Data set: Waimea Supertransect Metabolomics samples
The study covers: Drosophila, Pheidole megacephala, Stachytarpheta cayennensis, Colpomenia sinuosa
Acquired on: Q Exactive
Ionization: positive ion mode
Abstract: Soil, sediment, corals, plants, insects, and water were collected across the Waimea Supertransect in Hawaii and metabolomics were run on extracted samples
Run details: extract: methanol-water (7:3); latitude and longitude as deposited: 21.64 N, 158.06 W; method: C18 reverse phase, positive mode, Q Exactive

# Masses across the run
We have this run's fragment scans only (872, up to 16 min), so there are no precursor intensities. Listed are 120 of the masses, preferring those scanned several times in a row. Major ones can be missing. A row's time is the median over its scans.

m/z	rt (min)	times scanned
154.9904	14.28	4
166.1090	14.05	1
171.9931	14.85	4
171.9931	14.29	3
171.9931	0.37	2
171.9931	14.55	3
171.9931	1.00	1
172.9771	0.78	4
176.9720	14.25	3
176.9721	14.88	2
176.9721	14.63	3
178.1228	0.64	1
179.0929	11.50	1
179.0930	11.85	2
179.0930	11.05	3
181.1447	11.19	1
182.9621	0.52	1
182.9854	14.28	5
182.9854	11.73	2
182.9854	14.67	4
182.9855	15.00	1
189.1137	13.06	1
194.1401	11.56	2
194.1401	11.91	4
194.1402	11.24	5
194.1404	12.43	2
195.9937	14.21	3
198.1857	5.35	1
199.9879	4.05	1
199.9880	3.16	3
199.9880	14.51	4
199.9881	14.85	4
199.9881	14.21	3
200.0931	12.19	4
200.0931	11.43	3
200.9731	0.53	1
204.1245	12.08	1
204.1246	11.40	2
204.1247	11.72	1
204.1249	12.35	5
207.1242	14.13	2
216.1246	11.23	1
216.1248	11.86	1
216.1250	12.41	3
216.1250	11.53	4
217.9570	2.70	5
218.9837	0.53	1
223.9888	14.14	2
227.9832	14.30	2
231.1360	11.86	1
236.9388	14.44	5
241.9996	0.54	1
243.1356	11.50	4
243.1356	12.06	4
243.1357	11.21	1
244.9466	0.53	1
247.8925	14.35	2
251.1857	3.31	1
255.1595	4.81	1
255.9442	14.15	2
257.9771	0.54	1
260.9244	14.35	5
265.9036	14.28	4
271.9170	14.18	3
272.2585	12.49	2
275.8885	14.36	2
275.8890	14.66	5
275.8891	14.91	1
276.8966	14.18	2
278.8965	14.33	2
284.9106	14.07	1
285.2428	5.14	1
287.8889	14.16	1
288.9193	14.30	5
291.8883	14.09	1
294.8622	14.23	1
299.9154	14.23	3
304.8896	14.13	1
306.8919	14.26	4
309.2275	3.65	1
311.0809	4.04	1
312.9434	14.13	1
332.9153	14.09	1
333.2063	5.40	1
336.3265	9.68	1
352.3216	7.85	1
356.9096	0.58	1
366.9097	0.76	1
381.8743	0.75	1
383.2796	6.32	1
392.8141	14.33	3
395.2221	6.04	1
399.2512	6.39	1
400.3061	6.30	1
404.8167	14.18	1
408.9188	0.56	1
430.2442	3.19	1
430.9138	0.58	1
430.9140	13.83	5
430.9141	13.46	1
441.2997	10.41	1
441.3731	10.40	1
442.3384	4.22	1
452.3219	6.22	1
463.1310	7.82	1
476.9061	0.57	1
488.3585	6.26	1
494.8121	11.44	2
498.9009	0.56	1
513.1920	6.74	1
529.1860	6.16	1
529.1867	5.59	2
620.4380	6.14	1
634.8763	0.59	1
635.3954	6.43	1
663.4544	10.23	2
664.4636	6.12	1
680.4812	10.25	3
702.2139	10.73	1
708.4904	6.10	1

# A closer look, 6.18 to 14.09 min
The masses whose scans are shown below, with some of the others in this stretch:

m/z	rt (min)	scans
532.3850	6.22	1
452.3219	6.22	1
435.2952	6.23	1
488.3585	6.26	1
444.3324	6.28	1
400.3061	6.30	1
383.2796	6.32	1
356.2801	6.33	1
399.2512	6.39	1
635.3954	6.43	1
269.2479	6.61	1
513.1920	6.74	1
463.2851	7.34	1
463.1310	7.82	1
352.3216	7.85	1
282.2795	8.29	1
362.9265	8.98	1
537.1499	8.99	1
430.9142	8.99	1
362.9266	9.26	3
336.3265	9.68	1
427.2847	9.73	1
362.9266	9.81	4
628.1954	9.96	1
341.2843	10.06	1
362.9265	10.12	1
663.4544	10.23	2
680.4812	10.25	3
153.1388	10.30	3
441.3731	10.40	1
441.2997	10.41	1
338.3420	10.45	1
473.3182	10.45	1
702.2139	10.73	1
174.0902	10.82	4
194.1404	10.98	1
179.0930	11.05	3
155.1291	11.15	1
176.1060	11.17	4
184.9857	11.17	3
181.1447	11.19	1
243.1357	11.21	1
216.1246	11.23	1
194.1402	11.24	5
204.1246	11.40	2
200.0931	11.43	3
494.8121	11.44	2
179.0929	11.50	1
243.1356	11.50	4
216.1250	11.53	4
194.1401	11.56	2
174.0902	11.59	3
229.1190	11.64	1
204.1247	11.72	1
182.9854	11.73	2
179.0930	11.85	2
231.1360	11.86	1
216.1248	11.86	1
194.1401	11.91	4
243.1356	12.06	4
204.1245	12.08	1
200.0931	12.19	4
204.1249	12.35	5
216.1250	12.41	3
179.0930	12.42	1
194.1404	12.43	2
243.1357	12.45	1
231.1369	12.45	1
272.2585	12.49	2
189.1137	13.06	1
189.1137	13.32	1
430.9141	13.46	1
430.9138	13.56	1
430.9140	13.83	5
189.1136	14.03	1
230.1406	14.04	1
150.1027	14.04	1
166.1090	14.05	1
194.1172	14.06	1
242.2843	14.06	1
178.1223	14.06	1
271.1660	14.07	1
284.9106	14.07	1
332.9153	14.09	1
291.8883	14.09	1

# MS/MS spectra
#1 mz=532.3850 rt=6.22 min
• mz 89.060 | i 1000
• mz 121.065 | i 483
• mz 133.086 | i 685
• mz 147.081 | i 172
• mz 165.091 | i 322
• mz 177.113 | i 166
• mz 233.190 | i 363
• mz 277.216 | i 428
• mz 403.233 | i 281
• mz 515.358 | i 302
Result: [M+NH4]+ of C28H50O8, probably CC(C)(C)CC(C)(C)c1ccc(OCCOCCOCCOCCOCCOCCOCCO)cc1. Class: Benzene and substituted derivatives.
Annotated peaks: m/z 515.358 C28H51O8+ (loss of NH3); m/z 403.233 C20H35O8+; m/z 277.216 C18H29O2+; m/z 233.190 C16H25O+; m/z 165.091 C10H13O2+; m/z 147.081 C10H11O+; m/z 121.065 C8H9O+
Chance of each structure for C28H50O8 [M+NH4]+: CC(C)(C)CC(C)(C)c1ccc(OCCOCCOCCOCCOCCOCCOCCO)cc1 (0.74); something else (0.26)

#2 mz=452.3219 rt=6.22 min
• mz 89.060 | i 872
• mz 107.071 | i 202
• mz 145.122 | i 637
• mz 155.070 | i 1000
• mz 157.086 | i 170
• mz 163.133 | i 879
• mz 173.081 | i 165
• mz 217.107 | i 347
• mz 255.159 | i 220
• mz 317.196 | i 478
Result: [M+NH4]+ of C22H42O8, probably Bis[2-(2-butoxyethoxy)ethyl] hexandioate, CCCCOCCOCCOC(=O)CCCCC(=O)OCCOCCOCCCC.
Annotated peaks: m/z 217.107 C10H17O5+; m/z 173.081 C8H13O4+; m/z 163.133 C8H19O3+; m/z 157.086 C8H13O3+; m/z 155.070 C8H11O3+; m/z 145.122 C8H17O2+; m/z 107.071 C4H11O3+; m/z 89.060 C4H9O2+
Chance of each structure for C22H42O8 [M+NH4]+: Bis[2-(2-butoxyethoxy)ethyl] hexandioate, CCCCOCCOCCOC(=O)CCCCC(=O)OCCOCCOCCCC (0.71); bis[2-(2-butoxyethoxy)ethyl] 2-propylpropanedioate, CCCCOCCOCCOC(=O)C(CCC)C(=O)OCCOCCOCCCC (0.03); something else (0.26)

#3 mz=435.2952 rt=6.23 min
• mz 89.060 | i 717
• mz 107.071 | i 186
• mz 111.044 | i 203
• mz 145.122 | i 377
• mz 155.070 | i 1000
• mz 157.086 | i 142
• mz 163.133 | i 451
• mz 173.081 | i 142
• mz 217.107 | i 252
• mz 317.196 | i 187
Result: Comes out with scan 2, and the two masses fit one molecule, C22H42O8, as [M+NH4]+ there and [M+H]+ here. C22H42O8, seen as [M+H]+. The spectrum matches Bis[2-(2-butoxyethoxy)ethyl] hexandioate, CCCCOCCOCCOC(=O)CCCCC(=O)OCCOCCOCCCC (MSI level 2).
Annotated peaks: m/z 317.196 C16H29O6+; m/z 217.107 C10H17O5+; m/z 173.081 C8H13O4+; m/z 163.133 C8H19O3+; m/z 157.086 C8H13O3+; m/z 155.070 C8H11O3+; m/z 145.122 C8H17O2+; m/z 111.044 C6H7O2+; m/z 107.071 C4H11O3+; m/z 89.060 C4H9O2+

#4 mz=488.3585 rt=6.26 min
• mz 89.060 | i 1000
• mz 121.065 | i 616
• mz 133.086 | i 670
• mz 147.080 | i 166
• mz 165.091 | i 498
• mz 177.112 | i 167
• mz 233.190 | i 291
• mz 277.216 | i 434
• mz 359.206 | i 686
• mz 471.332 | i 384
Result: [M+NH4]+ of C26H46O7, probably CC(C)(C)CC(C)(C)c1ccc(OCCOCCOCCOCCOCCOCCO)cc1. Class: Benzene and substituted derivatives.
Annotated peaks: m/z 471.332 C26H47O7+ (loss of NH3); m/z 359.206 C18H31O7+; m/z 233.190 C16H25O+; m/z 165.091 C10H13O2+; m/z 147.080 C10H11O+; m/z 121.065 C8H9O+
Chance of each structure for C26H46O7 [M+NH4]+: CC(C)(C)CC(C)(C)c1ccc(OCCOCCOCCOCCOCCOCCO)cc1 (0.78); something else (0.22)

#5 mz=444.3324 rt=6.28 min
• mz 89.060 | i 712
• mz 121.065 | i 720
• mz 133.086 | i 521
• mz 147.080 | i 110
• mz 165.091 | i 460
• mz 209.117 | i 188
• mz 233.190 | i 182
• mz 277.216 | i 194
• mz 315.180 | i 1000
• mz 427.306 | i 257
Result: [M+NH4]+ of C24H42O6, probably CC(C)(C)CC(C)(C)c1ccc(OCCOCCOCCOCCOCCO)cc1. Class: Benzene and substituted derivatives.
Annotated peaks: m/z 427.306 C24H43O6+ (loss of NH3); m/z 315.180 C16H27O6+; m/z 233.190 C16H25O+; m/z 209.117 C12H17O3+; m/z 165.091 C10H13O2+; m/z 147.080 C10H11O+; m/z 121.065 C8H9O+
Chance of each structure for C24H42O6 [M+NH4]+: CC(C)(C)CC(C)(C)c1ccc(OCCOCCOCCOCCOCCO)cc1 (0.77); something else (0.23)

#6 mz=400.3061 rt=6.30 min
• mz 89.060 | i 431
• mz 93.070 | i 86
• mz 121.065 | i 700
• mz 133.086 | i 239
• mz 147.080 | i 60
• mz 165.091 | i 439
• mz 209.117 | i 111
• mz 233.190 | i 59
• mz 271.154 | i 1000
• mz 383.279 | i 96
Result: [M+NH4]+ of C22H38O5, probably Triton X-45(n=4), CC(C)(C)CC(C)(C)c1ccc(OCCOCCOCCOCCO)cc1. Class: Benzene and substituted derivatives.
Annotated peaks: m/z 383.279 C22H39O5+ (loss of NH3); m/z 271.154 C14H23O5+; m/z 209.117 C12H17O3+; m/z 165.091 C10H13O2+; m/z 147.080 C10H11O+; m/z 121.065 C8H9O+; m/z 93.070 C7H9+
Chance of each structure for C22H38O5 [M+NH4]+: Triton X-45(n=4), CC(C)(C)CC(C)(C)c1ccc(OCCOCCOCCOCCO)cc1 (0.79); something else (0.21)

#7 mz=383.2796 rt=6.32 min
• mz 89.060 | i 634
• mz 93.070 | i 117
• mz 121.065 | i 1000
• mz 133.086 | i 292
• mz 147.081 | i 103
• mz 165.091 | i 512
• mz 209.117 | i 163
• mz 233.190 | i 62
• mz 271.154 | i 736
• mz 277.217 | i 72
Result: Elutes with scan 6, and together they fit one molecule, C22H38O5, as [M+NH4]+ there and [M+H]+ here. [M+H]+ of C22H38O5, probably Triton X-45(n=4), CC(C)(C)CC(C)(C)c1ccc(OCCOCCOCCOCCO)cc1. Class: Benzene and substituted derivatives.
Annotated peaks: m/z 277.217 C18H29O2+; m/z 271.154 C14H23O5+; m/z 233.190 C16H25O+; m/z 209.117 C12H17O3+; m/z 165.091 C10H13O2+; m/z 147.081 C10H11O+; m/z 121.065 C8H9O+; m/z 93.070 C7H9+
Chance of each structure for C22H38O5 [M+H]+: Triton X-45(n=4), CC(C)(C)CC(C)(C)c1ccc(OCCOCCOCCOCCO)cc1 (0.76); something else (0.24)

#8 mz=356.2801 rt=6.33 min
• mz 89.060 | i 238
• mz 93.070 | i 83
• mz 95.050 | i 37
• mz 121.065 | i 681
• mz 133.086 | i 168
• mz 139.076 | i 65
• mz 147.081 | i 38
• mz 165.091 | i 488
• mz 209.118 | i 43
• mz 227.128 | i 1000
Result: [M+NH4]+ of C20H34O4; best candidate, uncertain: CC(C)(C)CC(C)(C)c1ccc(OCCOCCOCCO)cc1. Class: Benzene and substituted derivatives.
Annotated peaks: m/z 227.128 C12H19O4+; m/z 165.091 C10H13O2+; m/z 139.076 C8H11O2+; m/z 121.065 C8H9O+; m/z 93.070 C7H9+
Chance of each structure for C20H34O4 [M+NH4]+: CC(C)(C)CC(C)(C)c1ccc(OCCOCCOCCO)cc1 (0.64); CCCCCC(C)(C)c1ccc(OCCOCCOCCO)cc1 (0.06); something else (0.30)

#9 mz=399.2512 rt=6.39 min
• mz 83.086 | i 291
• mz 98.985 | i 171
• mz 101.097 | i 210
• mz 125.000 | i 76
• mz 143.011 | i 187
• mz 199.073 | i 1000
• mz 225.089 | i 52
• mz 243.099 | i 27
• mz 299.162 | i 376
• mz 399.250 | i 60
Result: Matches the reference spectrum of Tri(butoxyethyl)phosphate. Formula C18H39O7P, ion [M+H]+, structure CCCCOCCOP(=O)(OCCOCCCC)OCCOCCCC. Class: Organic acids and derivatives > Organic phosphoric acids and derivatives.
Annotated peaks: m/z 399.250 precursor; m/z 299.162 C12H28O6P+; m/z 243.099 C8H20O6P+; m/z 225.089 C8H18O5P+; m/z 199.073 C6H16O5P+; m/z 143.011 C2H8O5P+; m/z 125.000 C2H6O4P+; m/z 101.097 C6H13O+; m/z 98.985 H4O4P+; m/z 83.086 C6H11+

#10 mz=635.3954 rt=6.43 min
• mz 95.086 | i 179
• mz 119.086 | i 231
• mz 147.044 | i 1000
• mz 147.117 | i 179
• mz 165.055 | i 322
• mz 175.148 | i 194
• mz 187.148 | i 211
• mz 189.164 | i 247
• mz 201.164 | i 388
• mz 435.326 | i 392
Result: Ion C39H55O7+, likely [M+H]+ of C39H54O7; structure open.
Annotated peaks: m/z 435.326 C30H43O2+; m/z 201.164 C15H21+; m/z 189.164 C14H21+; m/z 187.148 C14H19+; m/z 175.148 C13H19+; m/z 165.055 C9H9O3+; m/z 147.117 C11H15+; m/z 147.044 C9H7O2+; m/z 119.086 C9H11+; m/z 95.086 C7H11+

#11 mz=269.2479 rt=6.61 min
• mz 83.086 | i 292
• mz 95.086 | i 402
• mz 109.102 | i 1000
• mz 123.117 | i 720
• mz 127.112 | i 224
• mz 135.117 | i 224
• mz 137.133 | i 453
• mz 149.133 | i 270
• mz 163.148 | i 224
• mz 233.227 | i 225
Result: Ion C17H33O2+, likely [M+H]+ of C17H32O2; structure open.
Annotated peaks: m/z 233.227 C17H29+ (loss of 2 H2O); m/z 137.133 C10H17+; m/z 135.117 C10H15+; m/z 127.112 C8H15O+; m/z 123.117 C9H15+; m/z 109.102 C8H13+; m/z 95.086 C7H11+; m/z 83.086 C6H11+

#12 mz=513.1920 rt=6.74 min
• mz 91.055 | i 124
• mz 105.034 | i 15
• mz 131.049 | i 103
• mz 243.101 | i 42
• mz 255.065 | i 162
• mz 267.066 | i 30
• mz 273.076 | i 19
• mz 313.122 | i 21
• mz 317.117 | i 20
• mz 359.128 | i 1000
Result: Ion C31H29O7+, likely [M+H]+ of C31H28O7; structure open. Class: Diarylheptanoids.
Annotated peaks: m/z 359.128 C23H19O4+; m/z 255.065 C15H11O4+; m/z 243.101 C15H15O3+; m/z 131.049 C9H7O+; m/z 91.055 C7H7+
Chance of each structure for C31H28O7 [M+H]+: COc1cc(O)c(C(c2ccccc2)c2c(O)c(C)c(O)c3c2OC(c2ccccc2)CC3=O)c(O)c1C (0.10); something else (0.90)

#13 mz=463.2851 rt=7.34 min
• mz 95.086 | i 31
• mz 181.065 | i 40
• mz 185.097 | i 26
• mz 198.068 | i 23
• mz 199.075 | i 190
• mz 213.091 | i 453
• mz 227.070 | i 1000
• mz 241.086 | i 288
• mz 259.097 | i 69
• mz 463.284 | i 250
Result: Tentative formulas, best first: C30H39O4+ 0.62. Top candidate: [M+H]+ of C30H38O4. If C30H39O4+: assigned product ions: 259.097 C15H15O4+, 241.086 C15H13O3+, 227.070 C14H11O3+, 213.091 C14H13O2+, 199.075 C13H11O2+, 181.065 C13H9O+.

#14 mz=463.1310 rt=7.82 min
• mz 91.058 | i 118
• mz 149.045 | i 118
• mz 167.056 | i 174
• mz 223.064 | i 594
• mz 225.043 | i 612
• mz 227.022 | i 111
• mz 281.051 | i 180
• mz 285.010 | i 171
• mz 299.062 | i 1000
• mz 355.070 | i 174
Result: Level 2: C23H25F3N2O5S | [M+H-2H2O]+ | CC1CN(c2ccc(OC(F)(F)F)cc2)CC(C)N1S(=O)(=O)c1cccc2c1CC(C(=O)O)C2 Isomers are not excluded.
Annotated peaks: m/z 355.070 C19H10F3N2O2+; m/z 91.058 C4H11S+

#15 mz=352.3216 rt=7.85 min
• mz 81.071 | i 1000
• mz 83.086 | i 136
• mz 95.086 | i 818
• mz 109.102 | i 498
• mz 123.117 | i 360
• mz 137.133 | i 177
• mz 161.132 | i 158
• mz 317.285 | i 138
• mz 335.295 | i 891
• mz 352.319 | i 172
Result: A weak lead: FA 22:3, C22H38O2, [M+NH4]+.
Annotated peaks: m/z 352.319 precursor; m/z 335.295 C22H39O2+ (loss of NH3); m/z 317.285 C22H37O+ (loss of H2O + NH3); m/z 137.133 C10H17+; m/z 123.117 C9H15+; m/z 109.102 C8H13+; m/z 95.086 C7H11+; m/z 83.086 C6H11+; m/z 81.071 C6H9+

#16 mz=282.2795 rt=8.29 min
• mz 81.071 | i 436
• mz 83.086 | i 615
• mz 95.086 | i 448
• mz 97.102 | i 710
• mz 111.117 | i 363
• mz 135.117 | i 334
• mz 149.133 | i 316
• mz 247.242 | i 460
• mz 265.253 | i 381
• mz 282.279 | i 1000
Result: A weak lead: FA 18:1 amide, C18H35NO, [M+H]+.
Annotated peaks: m/z 282.279 precursor; m/z 265.253 C18H33O+ (loss of NH3); m/z 247.242 C18H31+ (loss of H2O + NH3); m/z 149.133 C11H17+; m/z 135.117 C10H15+; m/z 111.117 C8H15+; m/z 97.102 C7H13+; m/z 95.086 C7H11+; m/z 83.086 C6H11+; m/z 81.071 C6H9+

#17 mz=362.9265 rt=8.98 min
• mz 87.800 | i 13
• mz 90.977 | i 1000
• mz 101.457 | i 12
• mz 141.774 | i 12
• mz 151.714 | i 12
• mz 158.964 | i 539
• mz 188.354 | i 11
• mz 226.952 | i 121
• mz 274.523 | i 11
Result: Likely salt cluster ion.

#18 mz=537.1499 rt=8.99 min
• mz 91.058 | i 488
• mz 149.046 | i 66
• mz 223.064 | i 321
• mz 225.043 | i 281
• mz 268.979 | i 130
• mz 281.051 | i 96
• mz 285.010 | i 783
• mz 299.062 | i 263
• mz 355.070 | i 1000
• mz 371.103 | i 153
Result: Likely siloxane background ion.

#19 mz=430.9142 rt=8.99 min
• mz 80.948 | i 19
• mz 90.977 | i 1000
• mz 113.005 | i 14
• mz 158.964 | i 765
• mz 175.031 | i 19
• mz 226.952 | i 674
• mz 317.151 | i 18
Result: Likely salt cluster ion.

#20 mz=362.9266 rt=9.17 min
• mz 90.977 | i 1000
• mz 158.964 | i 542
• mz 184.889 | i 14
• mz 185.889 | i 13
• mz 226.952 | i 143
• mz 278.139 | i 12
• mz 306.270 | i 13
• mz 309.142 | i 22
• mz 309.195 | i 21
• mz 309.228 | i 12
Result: Likely salt cluster ion.

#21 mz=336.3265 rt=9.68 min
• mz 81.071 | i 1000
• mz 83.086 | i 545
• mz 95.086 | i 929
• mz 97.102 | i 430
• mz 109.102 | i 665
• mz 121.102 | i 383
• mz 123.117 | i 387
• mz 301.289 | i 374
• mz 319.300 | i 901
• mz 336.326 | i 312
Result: Ion C22H42NO+, likely [M+H]+ of C22H41NO; structure open.
Annotated peaks: m/z 336.326 precursor; m/z 319.300 C22H39O+ (loss of NH3); m/z 301.289 C22H37+ (loss of H2O + NH3); m/z 123.117 C9H15+; m/z 121.102 C9H13+; m/z 109.102 C8H13+; m/z 97.102 C7H13+; m/z 95.086 C7H11+; m/z 83.086 C6H11+; m/z 81.071 C6H9+

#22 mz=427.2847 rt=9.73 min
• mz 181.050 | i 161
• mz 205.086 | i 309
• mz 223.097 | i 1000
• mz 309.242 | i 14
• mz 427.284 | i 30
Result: Ion formula probably C27H39O4+.
Annotated peaks: m/z 427.284 precursor; m/z 223.097 C12H15O4+; m/z 205.086 C12H13O3+; m/z 181.050 C9H9O4+
Chance of each structure for C27H38O4 [M+H]+: CCCC(=O)c1c(O)c(C)c2c(c1O)CC1CCC(C)=CCC(C)(C)C=CCC1(C)O2 (0.22); something else (0.78)

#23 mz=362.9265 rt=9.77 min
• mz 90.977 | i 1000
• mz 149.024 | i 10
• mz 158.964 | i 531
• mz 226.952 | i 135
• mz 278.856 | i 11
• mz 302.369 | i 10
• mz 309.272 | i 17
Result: Likely salt cluster ion.

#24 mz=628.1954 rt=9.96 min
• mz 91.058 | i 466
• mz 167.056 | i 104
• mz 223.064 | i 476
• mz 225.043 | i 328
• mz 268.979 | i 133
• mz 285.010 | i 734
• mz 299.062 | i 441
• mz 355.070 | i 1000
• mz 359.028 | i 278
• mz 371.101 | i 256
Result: Likely siloxane background ion.

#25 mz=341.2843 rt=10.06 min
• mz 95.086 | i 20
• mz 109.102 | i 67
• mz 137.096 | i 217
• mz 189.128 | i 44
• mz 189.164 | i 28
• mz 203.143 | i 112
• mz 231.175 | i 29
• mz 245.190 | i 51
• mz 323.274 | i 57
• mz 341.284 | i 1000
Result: Ion formula probably C24H37O+.
Annotated peaks: m/z 341.284 precursor; m/z 323.274 C24H35+ (loss of H2O); m/z 245.190 C17H25O+ (loss of C7H12); m/z 231.175 C16H23O+; m/z 203.143 C14H19O+; m/z 189.164 C14H21+; m/z 189.128 C13H17O+; m/z 137.096 C9H13O+; m/z 109.102 C8H13+; m/z 95.086 C7H11+
Chance of each structure for C24H36O [M+H]+: CC(=O)C1=CCC2(C)C3CCC4C(C)(C)CCCC4(C)C3=CCC12C (in silico) (0.06); CC1=CC2C3C(C)(C)C3(C)C(C)C(C)C2(C)C2C=C(C)C(=O)C2(C)C1 (0.05); CC1(C)CCCC2(C)C3CCC4(C)C5COCC5=CCC4C3=CCC12 (in silico) (0.03); something else (0.86)

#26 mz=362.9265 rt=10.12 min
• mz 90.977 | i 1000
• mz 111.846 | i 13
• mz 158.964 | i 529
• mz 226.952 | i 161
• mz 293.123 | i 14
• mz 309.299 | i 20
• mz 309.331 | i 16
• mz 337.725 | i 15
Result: Likely salt cluster ion.

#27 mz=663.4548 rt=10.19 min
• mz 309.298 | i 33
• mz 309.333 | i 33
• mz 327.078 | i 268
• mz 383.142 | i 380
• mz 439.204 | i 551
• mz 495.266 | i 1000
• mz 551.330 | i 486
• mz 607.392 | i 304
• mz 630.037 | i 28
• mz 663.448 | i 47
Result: Neutral formula C42H63O4P ([M+H]+); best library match Tris(2,4-di-tert-butylphenyl)phosphate, SMILES CC(C)(C)c1ccc(OP(=O)(Oc2ccc(C(C)(C)C)cc2C(C)(C)C)Oc2ccc(C(C)(C)C)cc2C(C)(C)C)c(C(C)(C)C)c1. Compound class: Organic phosphoric acids and derivatives.
Annotated peaks: m/z 607.392 C38H56O4P+ (loss of C4H8); m/z 551.330 C34H48O4P+; m/z 495.266 C30H40O4P+; m/z 439.204 C26H32O4P+; m/z 383.142 C22H24O4P+

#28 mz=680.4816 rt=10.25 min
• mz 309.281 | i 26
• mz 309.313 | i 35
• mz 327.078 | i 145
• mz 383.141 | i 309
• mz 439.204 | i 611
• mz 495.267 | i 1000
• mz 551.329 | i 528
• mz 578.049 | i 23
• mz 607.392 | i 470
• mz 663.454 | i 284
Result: Elutes with scan 27, and together they fit one molecule, C42H63O4P, as [M+H]+ there and [M+NH4]+ here. [M+NH4]+ of C42H63O4P, probably Tris(2,4-di-tert-butylphenyl)phosphate, CC(C)(C)c1ccc(OP(=O)(Oc2ccc(C(C)(C)C)cc2C(C)(C)C)Oc2ccc(C(C)(C)C)cc2C(C)(C)C)c(C(C)(C)C)c1. Class: Organic phosphoric acids and derivatives.
Annotated peaks: m/z 663.454 C42H64O4P+ (loss of NH3); m/z 607.392 C38H56O4P+ (loss of C4H11N); m/z 551.329 C34H48O4P+; m/z 495.267 C30H40O4P+; m/z 439.204 C26H32O4P+; m/z 383.141 C22H24O4P+; m/z 327.078 C18H16O4P+
Chance of each structure for C42H63O4P [M+NH4]+: Tris(2,4-di-tert-butylphenyl)phosphate, CC(C)(C)c1ccc(OP(=O)(Oc2ccc(C(C)(C)C)cc2C(C)(C)C)Oc2ccc(C(C)(C)C)cc2C(C)(C)C)c(C(C)(C)C)c1 (0.84); something else (0.16)

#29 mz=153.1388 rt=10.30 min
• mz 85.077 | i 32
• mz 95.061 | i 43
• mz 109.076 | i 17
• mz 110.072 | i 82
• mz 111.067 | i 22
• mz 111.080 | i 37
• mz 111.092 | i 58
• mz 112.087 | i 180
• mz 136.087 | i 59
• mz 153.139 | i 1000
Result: Composition C9H17N2+; not identified further. This scan alone may not settle the call.

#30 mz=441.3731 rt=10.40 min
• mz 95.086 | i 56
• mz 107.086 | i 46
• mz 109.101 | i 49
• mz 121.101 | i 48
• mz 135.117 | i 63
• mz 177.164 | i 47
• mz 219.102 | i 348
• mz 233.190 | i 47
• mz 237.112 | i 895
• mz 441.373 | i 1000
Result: Ion formula probably C30H49O2+. Some main peaks are unassigned, so the spectrum may be mixed.

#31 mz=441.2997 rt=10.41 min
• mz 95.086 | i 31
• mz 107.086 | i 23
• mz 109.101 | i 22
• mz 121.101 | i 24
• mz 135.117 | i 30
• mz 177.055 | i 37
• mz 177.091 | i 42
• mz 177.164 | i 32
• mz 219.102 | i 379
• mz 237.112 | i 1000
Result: Ion formula probably C21H46O7P+. The call may need more than this one scan.

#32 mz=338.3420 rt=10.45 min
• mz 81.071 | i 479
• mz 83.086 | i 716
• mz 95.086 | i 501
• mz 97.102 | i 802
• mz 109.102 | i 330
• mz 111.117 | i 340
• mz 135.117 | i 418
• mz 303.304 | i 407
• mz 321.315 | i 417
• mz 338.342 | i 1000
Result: Ion C22H44NO+, likely [M+H]+ of C22H43NO; structure open. Class: Fatty Acyls.
Annotated peaks: m/z 338.342 precursor; m/z 321.315 C22H41O+ (loss of NH3); m/z 303.304 C22H39+ (loss of H2O + NH3); m/z 135.117 C10H15+; m/z 111.117 C8H15+; m/z 109.102 C8H13+; m/z 97.102 C7H13+; m/z 95.086 C7H11+; m/z 83.086 C6H11+; m/z 81.071 C6H9+

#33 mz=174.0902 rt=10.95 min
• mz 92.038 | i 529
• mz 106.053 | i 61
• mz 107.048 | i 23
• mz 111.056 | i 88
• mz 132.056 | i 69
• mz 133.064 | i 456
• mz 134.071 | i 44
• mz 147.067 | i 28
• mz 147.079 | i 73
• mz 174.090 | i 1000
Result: Precursor loses HCN to 147.079. Small ions: 134.071 C7H8N3+, 132.056 C7H6N3+.

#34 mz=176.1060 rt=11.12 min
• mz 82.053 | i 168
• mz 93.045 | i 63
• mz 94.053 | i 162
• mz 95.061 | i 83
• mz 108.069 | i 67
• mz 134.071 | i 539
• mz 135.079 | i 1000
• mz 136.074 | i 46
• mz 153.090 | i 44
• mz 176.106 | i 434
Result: Small ions: 134.071 C7H8N3+.

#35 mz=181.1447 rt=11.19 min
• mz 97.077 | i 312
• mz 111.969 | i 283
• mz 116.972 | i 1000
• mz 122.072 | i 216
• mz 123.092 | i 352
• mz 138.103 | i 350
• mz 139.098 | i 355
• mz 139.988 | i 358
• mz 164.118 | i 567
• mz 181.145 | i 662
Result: Ion formula probably C9H17N4+.
Annotated peaks: m/z 181.145 precursor; m/z 164.118 C9H14N3+ (loss of NH3); m/z 139.098 C6H11N4+ (loss of C3H6); m/z 138.103 C7H12N3+ (loss of C2H5N); m/z 123.092 C7H11N2+ (loss of C2H6N2); m/z 122.072 C6H8N3+ (loss of C3H9N); m/z 97.077 C5H9N2+ (loss of C4H8N2)

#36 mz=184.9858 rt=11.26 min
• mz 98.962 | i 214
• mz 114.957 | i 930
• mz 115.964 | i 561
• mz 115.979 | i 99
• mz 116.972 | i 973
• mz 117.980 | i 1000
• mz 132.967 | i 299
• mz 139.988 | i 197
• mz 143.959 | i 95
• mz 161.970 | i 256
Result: Likely inorganic or metal-containing ion.

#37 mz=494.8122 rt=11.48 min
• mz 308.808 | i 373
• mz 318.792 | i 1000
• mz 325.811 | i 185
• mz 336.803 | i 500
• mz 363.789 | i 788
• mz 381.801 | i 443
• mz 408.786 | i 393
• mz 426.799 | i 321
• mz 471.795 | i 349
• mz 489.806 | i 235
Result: Likely inorganic or metal-containing ion.

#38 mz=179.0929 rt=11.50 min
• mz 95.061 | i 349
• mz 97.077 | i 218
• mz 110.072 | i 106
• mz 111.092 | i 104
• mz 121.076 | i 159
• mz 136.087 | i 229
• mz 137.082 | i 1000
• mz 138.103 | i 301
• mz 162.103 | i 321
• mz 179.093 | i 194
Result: Ion C8H11N4O+, likely [M+H]+ of C8H10N4O; structure open.
Annotated peaks: m/z 179.093 precursor; m/z 137.082 C6H9N4+ (loss of C2H2O); m/z 136.087 C7H10N3+ (loss of HNCO); m/z 121.076 C7H9N2+ (loss of CH2N2O); m/z 111.092 C6H11N2+ (loss of C2N2O); m/z 110.072 C5H8N3+ (loss of C3H3NO); m/z 97.077 C5H9N2+ (loss of C3H2N2O); m/z 95.061 C5H7N2+ (loss of C3H4N2O)

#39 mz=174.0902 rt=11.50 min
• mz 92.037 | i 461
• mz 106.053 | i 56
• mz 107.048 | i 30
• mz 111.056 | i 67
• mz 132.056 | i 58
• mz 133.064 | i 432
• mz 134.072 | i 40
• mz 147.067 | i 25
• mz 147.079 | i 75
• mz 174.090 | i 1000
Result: Precursor loses HCN to 147.079. Small ions: 134.072 C7H8N3+, 132.056 C7H6N3+.

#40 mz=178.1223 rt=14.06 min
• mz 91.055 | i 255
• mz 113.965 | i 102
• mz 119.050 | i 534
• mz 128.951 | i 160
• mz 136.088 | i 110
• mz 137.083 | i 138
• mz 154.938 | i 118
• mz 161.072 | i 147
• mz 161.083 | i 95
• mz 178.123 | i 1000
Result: Ion C11H16NO+, likely [M+H]+ of C11H15NO; structure open.

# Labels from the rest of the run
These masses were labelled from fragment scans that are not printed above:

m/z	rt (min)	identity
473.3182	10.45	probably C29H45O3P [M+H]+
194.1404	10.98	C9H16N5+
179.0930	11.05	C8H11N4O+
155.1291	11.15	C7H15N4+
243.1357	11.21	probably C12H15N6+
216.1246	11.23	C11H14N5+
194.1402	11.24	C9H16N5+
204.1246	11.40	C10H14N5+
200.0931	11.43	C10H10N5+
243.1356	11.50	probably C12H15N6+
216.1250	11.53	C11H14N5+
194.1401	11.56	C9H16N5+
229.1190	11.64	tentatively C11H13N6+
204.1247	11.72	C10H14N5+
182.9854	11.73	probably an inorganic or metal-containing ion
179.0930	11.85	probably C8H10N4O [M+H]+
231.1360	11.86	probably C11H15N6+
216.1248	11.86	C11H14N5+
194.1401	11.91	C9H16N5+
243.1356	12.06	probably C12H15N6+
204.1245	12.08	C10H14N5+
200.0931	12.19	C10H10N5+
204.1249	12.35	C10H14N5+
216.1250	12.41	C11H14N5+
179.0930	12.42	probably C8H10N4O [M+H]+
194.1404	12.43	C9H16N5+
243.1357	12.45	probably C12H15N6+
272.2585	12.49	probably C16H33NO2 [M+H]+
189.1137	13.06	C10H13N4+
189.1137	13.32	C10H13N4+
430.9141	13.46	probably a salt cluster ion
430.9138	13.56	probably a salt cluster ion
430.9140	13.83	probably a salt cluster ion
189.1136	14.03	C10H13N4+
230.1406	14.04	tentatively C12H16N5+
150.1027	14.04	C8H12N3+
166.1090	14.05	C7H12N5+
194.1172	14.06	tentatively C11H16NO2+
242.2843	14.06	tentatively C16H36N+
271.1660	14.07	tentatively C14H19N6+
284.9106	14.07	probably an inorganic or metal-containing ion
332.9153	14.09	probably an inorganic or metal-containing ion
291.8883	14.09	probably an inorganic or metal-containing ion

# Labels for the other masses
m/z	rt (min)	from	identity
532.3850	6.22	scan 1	likely CC(C)(C)CC(C)(C)c1ccc(OCCOCCOCCOCCOCCOCCOCCO)cc1, C28H50O8 [M+NH4]+, usually a lab contaminant
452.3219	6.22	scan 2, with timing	probably [M+NH4]+ of the molecule that gives 435.2952 (putatively Bis[2-(2-butoxyethoxy)ethyl] hexandioate), usually a lab contaminant
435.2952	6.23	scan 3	putatively Bis[2-(2-butoxyethoxy)ethyl] hexandioate, C22H42O8 [M+H]+, usually a lab contaminant
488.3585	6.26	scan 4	likely CC(C)(C)CC(C)(C)c1ccc(OCCOCCOCCOCCOCCOCCO)cc1, C26H46O7 [M+NH4]+, usually a lab contaminant
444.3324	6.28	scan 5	likely CC(C)(C)CC(C)(C)c1ccc(OCCOCCOCCOCCOCCO)cc1, C24H42O6 [M+NH4]+, usually a lab contaminant
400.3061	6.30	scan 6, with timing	probably [M+NH4]+ of the molecule that gives 383.2796 (likely Triton X-45(n=4)), usually a lab contaminant
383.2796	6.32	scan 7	likely Triton X-45(n=4), C22H38O5 [M+H]+, usually a lab contaminant
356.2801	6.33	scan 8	tentatively CC(C)(C)CC(C)(C)c1ccc(OCCOCCOCCO)cc1, C20H34O4 [M+NH4]+, usually a lab contaminant
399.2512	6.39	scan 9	putatively Tri(butoxyethyl)phosphate, C18H39O7P [M+H]+, usually a lab contaminant
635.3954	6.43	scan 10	probably C39H54O7 [M+H]+
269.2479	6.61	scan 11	probably C17H32O2 [M+H]+
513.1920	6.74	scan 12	probably C31H28O7 [M+H]+
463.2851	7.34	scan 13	no label
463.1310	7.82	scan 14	putatively CC1CN(c2ccc(OC(F)(F)F)cc2)CC(C)N1S(=O)(=O)c1cccc2c1CC(C(=O)O)C2, C23H25F3N2O5S [M+H-2H2O]+
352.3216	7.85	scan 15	tentatively FA 22:3, C22H38O2 [M+NH4]+
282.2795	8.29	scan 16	tentatively FA 18:1 amide, C18H35NO [M+H]+, usually a lab contaminant
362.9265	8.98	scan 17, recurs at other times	probably a salt cluster ion (perhaps background, or a peak's tail)
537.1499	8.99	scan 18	probably a siloxane background ion
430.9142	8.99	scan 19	probably a salt cluster ion
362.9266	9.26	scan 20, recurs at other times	probably a salt cluster ion (perhaps background, or a peak's tail)
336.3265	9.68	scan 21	probably C22H41NO [M+H]+
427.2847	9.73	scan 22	tentatively C27H39O4+
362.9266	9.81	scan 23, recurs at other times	probably a salt cluster ion (perhaps background, or a peak's tail)
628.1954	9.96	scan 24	probably a siloxane background ion
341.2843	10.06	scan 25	tentatively C24H37O+
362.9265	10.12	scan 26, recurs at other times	probably a salt cluster ion (perhaps background, or a peak's tail)
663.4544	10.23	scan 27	putatively Tris(2,4-di-tert-butylphenyl)phosphate, C42H63O4P [M+H]+, usually a lab contaminant
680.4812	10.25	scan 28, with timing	probably [M+NH4]+ of the molecule that gives 663.4544 (putatively Tris(2,4-di-tert-butylphenyl)phosphate), usually a lab contaminant
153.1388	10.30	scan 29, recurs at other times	probably C9H17N2+ (perhaps background, or a peak's tail)
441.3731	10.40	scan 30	tentatively C30H49O2+ (the spectrum may be mixed)
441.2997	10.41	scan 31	tentatively C21H46O7P+
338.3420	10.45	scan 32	probably C22H43NO [M+H]+
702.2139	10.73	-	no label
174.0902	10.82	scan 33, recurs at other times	no label (perhaps background, or a peak's tail)
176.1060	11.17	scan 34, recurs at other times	no label (perhaps background, or a peak's tail)
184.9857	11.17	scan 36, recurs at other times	probably an inorganic or metal-containing ion (perhaps background, or a peak's tail)
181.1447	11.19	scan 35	tentatively C9H17N4+
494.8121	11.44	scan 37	probably an inorganic or metal-containing ion
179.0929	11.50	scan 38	probably C8H10N4O [M+H]+
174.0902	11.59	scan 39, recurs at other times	no label (perhaps background, or a peak's tail)
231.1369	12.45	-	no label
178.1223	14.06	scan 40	probably C11H15NO [M+H]+

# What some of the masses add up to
- At 6.23 min, 2 masses probably come from one molecule, putatively Bis[2-(2-butoxyethoxy)ethyl] hexandioate (C22H42O8), usually a lab contaminant: 435.2952 [M+H]+ and 452.3219 [M+NH4]+.
- At 6.32 min, 2 masses probably come from one molecule, likely Triton X-45(n=4) (C22H38O5), usually a lab contaminant: 383.2796 [M+H]+ and 400.3061 [M+NH4]+.
- At 10.23 min, 2 masses probably come from one molecule, putatively Tris(2,4-di-tert-butylphenyl)phosphate (C42H63O4P), usually a lab contaminant: 663.4544 [M+H]+ and 680.4812 [M+NH4]+.